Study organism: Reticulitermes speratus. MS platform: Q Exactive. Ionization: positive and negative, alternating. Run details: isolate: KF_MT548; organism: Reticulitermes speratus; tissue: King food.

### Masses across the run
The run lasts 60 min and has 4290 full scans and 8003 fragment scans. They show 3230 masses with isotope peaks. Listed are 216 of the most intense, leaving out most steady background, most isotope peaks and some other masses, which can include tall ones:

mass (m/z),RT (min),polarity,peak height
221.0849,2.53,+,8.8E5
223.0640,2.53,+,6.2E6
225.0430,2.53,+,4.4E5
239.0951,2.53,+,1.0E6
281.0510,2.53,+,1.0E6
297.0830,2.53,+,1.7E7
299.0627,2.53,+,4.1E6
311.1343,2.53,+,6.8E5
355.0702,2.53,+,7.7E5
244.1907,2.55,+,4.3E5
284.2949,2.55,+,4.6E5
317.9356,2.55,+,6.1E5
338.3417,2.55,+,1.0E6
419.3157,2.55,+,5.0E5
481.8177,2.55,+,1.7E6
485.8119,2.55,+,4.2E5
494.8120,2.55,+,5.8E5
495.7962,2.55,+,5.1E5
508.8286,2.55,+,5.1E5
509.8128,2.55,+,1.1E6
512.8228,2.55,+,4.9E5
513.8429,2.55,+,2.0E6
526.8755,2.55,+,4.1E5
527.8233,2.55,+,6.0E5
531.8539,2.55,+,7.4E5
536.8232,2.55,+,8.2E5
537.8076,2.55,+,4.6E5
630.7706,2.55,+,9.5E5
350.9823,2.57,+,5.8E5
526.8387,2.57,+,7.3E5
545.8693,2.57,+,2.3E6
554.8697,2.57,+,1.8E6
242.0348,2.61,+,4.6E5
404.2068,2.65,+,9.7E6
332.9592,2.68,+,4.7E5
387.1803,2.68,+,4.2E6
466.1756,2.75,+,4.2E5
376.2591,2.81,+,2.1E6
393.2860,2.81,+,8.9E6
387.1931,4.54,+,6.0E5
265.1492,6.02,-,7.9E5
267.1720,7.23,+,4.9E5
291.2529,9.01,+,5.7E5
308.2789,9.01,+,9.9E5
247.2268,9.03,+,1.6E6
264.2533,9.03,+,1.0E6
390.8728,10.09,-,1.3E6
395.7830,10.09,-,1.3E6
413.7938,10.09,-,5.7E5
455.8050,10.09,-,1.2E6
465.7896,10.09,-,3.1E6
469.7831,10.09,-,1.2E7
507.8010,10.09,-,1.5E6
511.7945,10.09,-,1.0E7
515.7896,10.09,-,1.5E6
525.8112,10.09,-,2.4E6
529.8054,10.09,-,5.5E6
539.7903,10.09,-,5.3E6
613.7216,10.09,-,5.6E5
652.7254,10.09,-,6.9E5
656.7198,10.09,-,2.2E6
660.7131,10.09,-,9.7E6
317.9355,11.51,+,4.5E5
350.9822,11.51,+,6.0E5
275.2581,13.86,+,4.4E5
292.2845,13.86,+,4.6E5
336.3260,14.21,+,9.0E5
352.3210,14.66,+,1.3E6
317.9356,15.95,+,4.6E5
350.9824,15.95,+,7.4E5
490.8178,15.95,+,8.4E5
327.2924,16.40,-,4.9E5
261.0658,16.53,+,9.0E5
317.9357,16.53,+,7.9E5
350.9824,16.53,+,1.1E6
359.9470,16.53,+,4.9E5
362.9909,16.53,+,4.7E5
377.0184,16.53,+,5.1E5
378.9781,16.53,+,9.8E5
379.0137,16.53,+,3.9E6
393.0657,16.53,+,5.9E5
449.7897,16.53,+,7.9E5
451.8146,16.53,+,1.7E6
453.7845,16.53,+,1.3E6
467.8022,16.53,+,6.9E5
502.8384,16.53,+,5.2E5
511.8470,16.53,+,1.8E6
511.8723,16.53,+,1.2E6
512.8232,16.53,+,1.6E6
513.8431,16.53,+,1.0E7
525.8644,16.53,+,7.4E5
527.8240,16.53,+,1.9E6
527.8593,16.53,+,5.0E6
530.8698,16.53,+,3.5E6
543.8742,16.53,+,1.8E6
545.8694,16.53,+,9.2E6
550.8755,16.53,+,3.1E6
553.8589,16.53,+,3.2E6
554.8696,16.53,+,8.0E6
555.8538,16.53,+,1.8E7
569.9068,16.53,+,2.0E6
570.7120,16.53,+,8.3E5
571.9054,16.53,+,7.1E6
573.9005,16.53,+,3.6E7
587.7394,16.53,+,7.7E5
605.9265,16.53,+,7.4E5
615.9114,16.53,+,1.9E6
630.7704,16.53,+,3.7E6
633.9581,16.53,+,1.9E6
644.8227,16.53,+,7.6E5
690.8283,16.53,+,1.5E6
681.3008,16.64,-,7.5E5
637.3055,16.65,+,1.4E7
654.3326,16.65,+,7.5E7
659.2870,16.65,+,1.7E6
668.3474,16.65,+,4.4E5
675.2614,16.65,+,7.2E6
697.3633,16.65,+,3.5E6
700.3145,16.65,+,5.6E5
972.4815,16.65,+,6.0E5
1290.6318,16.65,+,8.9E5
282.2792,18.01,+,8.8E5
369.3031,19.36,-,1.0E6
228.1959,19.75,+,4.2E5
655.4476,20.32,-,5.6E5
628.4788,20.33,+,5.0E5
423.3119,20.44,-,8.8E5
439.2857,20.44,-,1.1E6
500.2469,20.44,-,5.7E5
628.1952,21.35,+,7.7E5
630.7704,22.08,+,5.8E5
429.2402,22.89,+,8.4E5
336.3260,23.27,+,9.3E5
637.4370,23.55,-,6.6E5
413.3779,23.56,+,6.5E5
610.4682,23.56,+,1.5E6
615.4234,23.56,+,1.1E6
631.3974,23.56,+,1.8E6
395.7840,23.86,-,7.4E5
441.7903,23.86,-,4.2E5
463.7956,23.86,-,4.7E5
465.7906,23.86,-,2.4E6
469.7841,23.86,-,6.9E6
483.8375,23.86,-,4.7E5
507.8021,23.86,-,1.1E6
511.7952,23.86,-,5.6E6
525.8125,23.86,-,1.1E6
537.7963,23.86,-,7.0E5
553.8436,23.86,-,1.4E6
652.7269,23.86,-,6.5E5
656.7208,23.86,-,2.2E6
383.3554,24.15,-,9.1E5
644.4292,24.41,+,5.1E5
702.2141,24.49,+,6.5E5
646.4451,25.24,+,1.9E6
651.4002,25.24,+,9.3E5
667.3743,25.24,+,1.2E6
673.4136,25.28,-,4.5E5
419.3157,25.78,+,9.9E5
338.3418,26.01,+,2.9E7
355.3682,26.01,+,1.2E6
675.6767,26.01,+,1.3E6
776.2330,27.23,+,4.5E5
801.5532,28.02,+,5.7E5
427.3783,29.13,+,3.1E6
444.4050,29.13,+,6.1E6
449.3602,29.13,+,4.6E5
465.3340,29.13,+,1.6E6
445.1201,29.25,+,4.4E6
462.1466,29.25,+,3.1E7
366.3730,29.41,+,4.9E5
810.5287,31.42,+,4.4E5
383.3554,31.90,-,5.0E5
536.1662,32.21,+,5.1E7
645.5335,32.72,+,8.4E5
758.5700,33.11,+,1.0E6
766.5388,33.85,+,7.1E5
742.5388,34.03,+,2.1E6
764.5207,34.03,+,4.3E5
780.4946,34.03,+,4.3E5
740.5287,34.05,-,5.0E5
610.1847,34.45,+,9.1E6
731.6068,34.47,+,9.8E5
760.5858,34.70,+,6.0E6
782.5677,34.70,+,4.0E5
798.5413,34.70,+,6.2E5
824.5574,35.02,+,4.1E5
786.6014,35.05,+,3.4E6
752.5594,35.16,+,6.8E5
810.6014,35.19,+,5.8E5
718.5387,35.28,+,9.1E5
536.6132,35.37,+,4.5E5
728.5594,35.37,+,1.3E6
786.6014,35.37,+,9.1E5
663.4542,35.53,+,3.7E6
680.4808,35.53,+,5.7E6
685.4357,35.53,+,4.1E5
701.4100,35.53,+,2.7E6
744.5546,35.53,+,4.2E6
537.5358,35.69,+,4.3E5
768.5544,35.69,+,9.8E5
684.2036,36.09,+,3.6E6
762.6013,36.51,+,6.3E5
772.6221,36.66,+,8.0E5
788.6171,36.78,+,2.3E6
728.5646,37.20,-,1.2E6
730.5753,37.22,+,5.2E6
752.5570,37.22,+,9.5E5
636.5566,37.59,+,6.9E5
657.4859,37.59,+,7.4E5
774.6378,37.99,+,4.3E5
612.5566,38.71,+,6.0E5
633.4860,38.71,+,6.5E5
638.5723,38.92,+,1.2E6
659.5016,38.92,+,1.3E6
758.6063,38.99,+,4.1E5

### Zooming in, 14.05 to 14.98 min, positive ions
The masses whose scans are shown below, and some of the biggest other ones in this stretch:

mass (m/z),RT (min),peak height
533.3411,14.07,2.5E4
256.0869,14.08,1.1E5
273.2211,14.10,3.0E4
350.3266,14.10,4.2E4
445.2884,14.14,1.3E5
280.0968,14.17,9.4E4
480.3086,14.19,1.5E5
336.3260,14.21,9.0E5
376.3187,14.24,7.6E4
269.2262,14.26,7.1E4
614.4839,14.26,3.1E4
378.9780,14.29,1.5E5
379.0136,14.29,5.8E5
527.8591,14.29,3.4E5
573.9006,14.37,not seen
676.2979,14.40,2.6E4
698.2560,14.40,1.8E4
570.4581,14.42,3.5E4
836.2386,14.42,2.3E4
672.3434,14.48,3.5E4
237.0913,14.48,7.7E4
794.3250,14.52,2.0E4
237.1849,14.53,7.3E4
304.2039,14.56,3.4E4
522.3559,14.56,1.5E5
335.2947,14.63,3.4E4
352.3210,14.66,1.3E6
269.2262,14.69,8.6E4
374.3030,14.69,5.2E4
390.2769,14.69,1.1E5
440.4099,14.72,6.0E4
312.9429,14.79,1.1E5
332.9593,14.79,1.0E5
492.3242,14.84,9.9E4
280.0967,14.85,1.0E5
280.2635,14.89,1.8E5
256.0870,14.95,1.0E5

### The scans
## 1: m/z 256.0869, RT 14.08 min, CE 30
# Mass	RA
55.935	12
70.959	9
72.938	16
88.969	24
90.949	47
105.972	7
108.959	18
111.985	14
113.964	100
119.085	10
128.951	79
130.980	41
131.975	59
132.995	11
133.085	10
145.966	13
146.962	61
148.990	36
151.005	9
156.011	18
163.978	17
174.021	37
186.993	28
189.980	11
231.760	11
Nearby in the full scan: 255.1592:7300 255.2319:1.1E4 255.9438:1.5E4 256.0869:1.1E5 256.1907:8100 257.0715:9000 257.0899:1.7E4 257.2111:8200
Probably not a sample metabolite as such: iron adduct ion, FeC10H20N2O2+. (p = 0.95)

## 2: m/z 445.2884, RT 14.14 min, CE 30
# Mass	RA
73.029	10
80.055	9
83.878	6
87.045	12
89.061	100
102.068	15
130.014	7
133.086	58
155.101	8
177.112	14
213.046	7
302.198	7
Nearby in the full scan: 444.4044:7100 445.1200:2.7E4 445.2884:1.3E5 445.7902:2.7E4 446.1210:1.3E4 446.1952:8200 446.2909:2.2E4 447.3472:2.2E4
Unassigned.

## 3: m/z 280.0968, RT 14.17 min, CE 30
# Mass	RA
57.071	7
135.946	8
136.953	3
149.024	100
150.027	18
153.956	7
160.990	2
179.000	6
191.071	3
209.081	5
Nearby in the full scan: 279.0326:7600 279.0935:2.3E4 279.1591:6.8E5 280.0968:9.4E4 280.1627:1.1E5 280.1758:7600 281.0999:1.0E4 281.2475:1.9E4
Tentative formulas, best first: C17H14NO3+, score 0.34. The spectrum may be mixed.

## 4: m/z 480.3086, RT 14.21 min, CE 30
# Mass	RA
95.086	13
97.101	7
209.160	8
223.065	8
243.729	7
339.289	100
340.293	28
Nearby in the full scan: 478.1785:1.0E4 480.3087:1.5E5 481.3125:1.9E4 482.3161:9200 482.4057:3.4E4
Lipid: LPE 18:1 (C23H46NO7P, [M+H]+).
Peaks: m/z 339.289 C21H39O3+; m/z 97.101 C7H13+; m/z 95.086 C7H11+

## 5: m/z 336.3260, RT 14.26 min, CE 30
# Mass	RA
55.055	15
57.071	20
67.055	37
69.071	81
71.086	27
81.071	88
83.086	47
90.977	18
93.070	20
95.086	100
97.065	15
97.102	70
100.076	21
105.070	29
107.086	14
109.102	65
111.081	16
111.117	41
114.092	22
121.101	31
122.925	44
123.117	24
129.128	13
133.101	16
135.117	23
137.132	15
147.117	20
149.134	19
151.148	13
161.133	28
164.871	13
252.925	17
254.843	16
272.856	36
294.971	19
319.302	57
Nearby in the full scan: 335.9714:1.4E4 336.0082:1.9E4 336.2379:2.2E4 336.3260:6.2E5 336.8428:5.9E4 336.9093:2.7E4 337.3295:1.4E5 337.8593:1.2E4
A weak lead: FA 22:2 amide, C22H41NO, [M+H]+. (p = 0.89).
Peaks: m/z 161.133 C12H17+; m/z 151.148 C11H19+; m/z 147.117 C11H15+; m/z 137.132 C10H17+; m/z 135.117 C10H15+; m/z 133.101 C10H13+; m/z 129.128 C8H17O+; m/z 123.117 C9H15+; m/z 121.101 C9H13+; m/z 114.092 C6H12NO+; m/z 111.117 C8H15+; m/z 111.081 C7H11O+; m/z 109.102 C8H13+; m/z 107.086 C8H11+; m/z 105.070 C8H9+; m/z 100.076 C5H10NO+; m/z 97.102 C7H13+; m/z 97.065 C6H9O+; m/z 95.086 C7H11+; m/z 93.070 C7H9+; m/z 83.086 C6H11+; m/z 81.071 C6H9+; m/z 71.086 C5H11+; m/z 69.071 C5H9+; m/z 67.055 C5H7+; m/z 57.071 C4H9+; m/z 55.055 C4H7+

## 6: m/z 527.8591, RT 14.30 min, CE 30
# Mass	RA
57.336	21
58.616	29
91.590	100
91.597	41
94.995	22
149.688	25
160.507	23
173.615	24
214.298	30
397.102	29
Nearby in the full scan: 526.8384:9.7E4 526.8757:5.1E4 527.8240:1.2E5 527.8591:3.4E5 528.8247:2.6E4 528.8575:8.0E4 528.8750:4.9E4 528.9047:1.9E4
Reads as inorganic or metal-containing ion. A better scan would help confirm this. (p = 0.78)

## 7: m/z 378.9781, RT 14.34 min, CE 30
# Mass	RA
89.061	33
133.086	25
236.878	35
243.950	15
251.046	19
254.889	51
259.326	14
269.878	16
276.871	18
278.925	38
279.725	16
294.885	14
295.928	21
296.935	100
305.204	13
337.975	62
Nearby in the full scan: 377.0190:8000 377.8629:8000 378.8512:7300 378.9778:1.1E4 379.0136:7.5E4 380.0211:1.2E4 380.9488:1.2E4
Reads as inorganic or metal-containing ion. (p = 0.80) The spectrum may be mixed.

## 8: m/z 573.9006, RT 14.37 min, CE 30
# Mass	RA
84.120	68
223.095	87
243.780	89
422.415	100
Reads as inorganic or metal-containing ion. A better scan would help confirm this. (p = 0.78)

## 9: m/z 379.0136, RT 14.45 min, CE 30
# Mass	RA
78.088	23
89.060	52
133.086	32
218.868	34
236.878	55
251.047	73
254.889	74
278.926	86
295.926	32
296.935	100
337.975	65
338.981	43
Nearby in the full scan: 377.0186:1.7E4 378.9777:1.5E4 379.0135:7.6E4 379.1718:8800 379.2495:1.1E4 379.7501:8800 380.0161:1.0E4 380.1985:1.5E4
Reads as inorganic or metal-containing ion. (p = 0.80)

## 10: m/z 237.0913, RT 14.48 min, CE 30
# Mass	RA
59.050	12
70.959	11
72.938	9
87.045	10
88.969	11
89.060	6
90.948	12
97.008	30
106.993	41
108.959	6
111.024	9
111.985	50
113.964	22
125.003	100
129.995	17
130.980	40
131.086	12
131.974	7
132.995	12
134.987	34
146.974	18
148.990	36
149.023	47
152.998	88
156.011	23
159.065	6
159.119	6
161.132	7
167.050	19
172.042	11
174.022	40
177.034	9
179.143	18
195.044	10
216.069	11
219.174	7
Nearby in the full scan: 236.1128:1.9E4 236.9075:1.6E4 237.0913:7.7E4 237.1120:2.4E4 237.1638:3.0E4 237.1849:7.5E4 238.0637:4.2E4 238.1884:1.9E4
No confident match or formula. The spectrum may be mixed.

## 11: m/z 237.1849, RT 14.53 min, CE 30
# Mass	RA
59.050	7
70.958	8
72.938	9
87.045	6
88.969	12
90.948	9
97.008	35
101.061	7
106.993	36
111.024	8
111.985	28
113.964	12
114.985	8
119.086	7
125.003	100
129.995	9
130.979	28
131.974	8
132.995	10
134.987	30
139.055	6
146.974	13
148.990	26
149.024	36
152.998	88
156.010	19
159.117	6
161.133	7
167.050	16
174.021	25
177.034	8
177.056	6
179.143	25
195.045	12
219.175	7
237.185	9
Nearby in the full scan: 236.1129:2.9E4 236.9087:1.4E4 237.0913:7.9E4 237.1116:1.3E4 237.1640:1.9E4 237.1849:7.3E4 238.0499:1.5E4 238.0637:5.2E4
Best ion formula, uncertain: C15H25O2+. The call may need more than this one scan. Much of the strong signal is not assigned to this ion. The spectrum may be mixed.

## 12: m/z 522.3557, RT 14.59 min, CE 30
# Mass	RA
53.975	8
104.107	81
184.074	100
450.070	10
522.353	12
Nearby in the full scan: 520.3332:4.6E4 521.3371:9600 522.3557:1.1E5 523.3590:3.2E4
Ion formula C26H53NO7P+; adduct and structure open. (p = 0.99). Class: Glycerophospholipids.
Peaks: m/z 522.353 precursor; m/z 184.074 C5H15NO4P+; m/z 104.107 C5H14NO+

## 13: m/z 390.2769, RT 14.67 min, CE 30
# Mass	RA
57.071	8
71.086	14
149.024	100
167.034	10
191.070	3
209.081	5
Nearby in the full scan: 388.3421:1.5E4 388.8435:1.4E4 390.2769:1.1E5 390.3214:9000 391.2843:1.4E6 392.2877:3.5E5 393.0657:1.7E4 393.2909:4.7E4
Ion formula C22H41KNO2+; adduct and structure open. Another ion of the same compound would help confirm this. (p = 0.93).
Peaks: m/z 71.086 C5H11+; m/z 57.071 C4H9+

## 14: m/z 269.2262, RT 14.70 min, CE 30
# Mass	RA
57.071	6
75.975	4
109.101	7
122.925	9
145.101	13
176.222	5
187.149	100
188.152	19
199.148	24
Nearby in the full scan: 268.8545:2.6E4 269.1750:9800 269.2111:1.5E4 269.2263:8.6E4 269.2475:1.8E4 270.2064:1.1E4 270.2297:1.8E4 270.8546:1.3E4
Best ion formula, uncertain: C20H29+. (p = 0.68).
Peaks: m/z 199.148 C15H19+; m/z 187.149 C14H19+; m/z 145.101 C11H13+; m/z 109.101 C8H13+; m/z 57.071 C4H9+
Structure candidates for C20H28 [M+H]+, most likely first: 0.09 CC=C(C)C=CC(=CC)c1ccc(C(C)CCC)cc1; 0.05 CCc1c(C)ccc2c1CCC1C(C)(C)C=CCC21C; 0.86 something else

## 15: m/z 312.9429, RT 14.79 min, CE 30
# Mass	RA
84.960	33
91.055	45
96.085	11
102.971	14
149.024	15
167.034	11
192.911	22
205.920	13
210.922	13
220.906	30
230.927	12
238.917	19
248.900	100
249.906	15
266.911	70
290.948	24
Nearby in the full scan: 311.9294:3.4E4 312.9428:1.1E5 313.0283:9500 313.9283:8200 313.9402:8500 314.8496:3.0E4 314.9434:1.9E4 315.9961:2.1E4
Reads as inorganic or metal-containing ion. (p = 0.80)

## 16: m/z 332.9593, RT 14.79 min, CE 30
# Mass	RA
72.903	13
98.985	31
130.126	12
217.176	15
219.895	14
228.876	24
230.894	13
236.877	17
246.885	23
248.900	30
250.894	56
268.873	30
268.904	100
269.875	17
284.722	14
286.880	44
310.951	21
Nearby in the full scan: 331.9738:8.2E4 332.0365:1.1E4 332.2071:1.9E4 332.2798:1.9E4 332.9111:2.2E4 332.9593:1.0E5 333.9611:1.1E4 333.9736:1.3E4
Reads as inorganic or metal-containing ion. (p = 0.80)

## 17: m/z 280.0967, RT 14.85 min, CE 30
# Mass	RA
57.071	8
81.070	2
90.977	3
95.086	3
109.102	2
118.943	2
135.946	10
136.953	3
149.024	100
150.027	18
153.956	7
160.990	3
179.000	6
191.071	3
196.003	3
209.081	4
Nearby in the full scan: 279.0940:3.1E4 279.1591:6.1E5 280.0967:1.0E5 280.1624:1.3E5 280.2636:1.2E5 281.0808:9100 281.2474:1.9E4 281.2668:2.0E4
Best ion formula, uncertain: C17H14NO3+. The call may need more than this one scan. (p = 0.53) The spectrum may be mixed.
Peaks: m/z 149.024 C8H5O3+

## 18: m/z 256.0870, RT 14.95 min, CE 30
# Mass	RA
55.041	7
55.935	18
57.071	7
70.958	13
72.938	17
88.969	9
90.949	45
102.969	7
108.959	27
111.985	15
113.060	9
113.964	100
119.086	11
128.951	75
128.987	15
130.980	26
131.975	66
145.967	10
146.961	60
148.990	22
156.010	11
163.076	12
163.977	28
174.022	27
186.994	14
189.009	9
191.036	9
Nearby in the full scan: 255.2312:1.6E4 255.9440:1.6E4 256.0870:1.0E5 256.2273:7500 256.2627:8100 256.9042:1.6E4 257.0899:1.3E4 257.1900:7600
Probably not a sample metabolite as such: iron adduct ion, FeC10H20N2O2+. (p = 0.95)

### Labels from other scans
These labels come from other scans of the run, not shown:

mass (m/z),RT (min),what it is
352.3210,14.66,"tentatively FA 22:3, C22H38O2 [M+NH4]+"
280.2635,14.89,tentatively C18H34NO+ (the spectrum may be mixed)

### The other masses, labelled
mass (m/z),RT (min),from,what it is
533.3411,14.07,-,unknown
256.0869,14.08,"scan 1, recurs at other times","probably an iron adduct ion (perhaps background, or a peak's tail)"
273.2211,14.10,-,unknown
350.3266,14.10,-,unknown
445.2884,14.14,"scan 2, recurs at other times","unknown (perhaps background, or a peak's tail)"
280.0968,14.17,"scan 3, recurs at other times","unknown (perhaps background, or a peak's tail)"
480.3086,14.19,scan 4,"LPE 18:1, C23H46NO7P [M+H]+"
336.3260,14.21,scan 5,"tentatively FA 22:2 amide, C22H41NO [M+H]+, usually a lab contaminant"
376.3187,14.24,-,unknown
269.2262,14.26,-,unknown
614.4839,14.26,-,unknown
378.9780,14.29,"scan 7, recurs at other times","probably an inorganic or metal-containing ion (perhaps background, or a peak's tail)"
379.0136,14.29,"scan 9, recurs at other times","probably an inorganic or metal-containing ion (perhaps background, or a peak's tail)"
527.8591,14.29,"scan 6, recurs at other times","probably an inorganic or metal-containing ion (perhaps background, or a peak's tail)"
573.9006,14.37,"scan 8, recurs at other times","probably an inorganic or metal-containing ion (not in the survey scan, so doubtful) (perhaps background, or a peak's tail)"
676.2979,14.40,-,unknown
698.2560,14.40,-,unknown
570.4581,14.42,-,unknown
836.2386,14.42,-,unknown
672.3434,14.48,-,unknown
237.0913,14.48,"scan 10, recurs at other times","unknown (perhaps background, or a peak's tail)"
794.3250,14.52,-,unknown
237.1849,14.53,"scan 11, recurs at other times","tentatively C15H25O2+ (the spectrum may be mixed) (perhaps background, or a peak's tail)"
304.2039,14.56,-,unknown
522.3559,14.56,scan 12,C26H53NO7P+
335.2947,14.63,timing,probably [M+H]+ of the molecule that gives 352.3210 (tentatively FA 22:3)
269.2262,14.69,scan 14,tentatively C20H29+
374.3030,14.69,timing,probably [M+Na]+ of the molecule that gives 390.2769 (C22H41NO2)
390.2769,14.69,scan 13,"probably C22H41KNO2+, which with 374.3030 fits [M+K]+ of C22H41NO2"
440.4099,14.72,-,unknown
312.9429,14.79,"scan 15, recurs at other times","probably an inorganic or metal-containing ion (perhaps background, or a peak's tail)"
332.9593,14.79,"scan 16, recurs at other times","probably an inorganic or metal-containing ion (perhaps background, or a peak's tail)"
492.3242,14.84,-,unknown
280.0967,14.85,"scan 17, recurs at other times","tentatively C17H14NO3+ (the spectrum may be mixed) (perhaps background, or a peak's tail)"
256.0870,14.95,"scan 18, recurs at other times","probably an iron adduct ion (perhaps background, or a peak's tail)"

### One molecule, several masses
- At 14.66 min, 2 masses probably come from one molecule, tentatively FA 22:3 (C22H38O2): 352.3210 [M+NH4]+ and 335.2947 [M+H]+.
- At 14.69 min, 2 masses probably come from one molecule, C22H41NO2: 390.2769 [M+K]+ and 374.3030 [M+Na]+.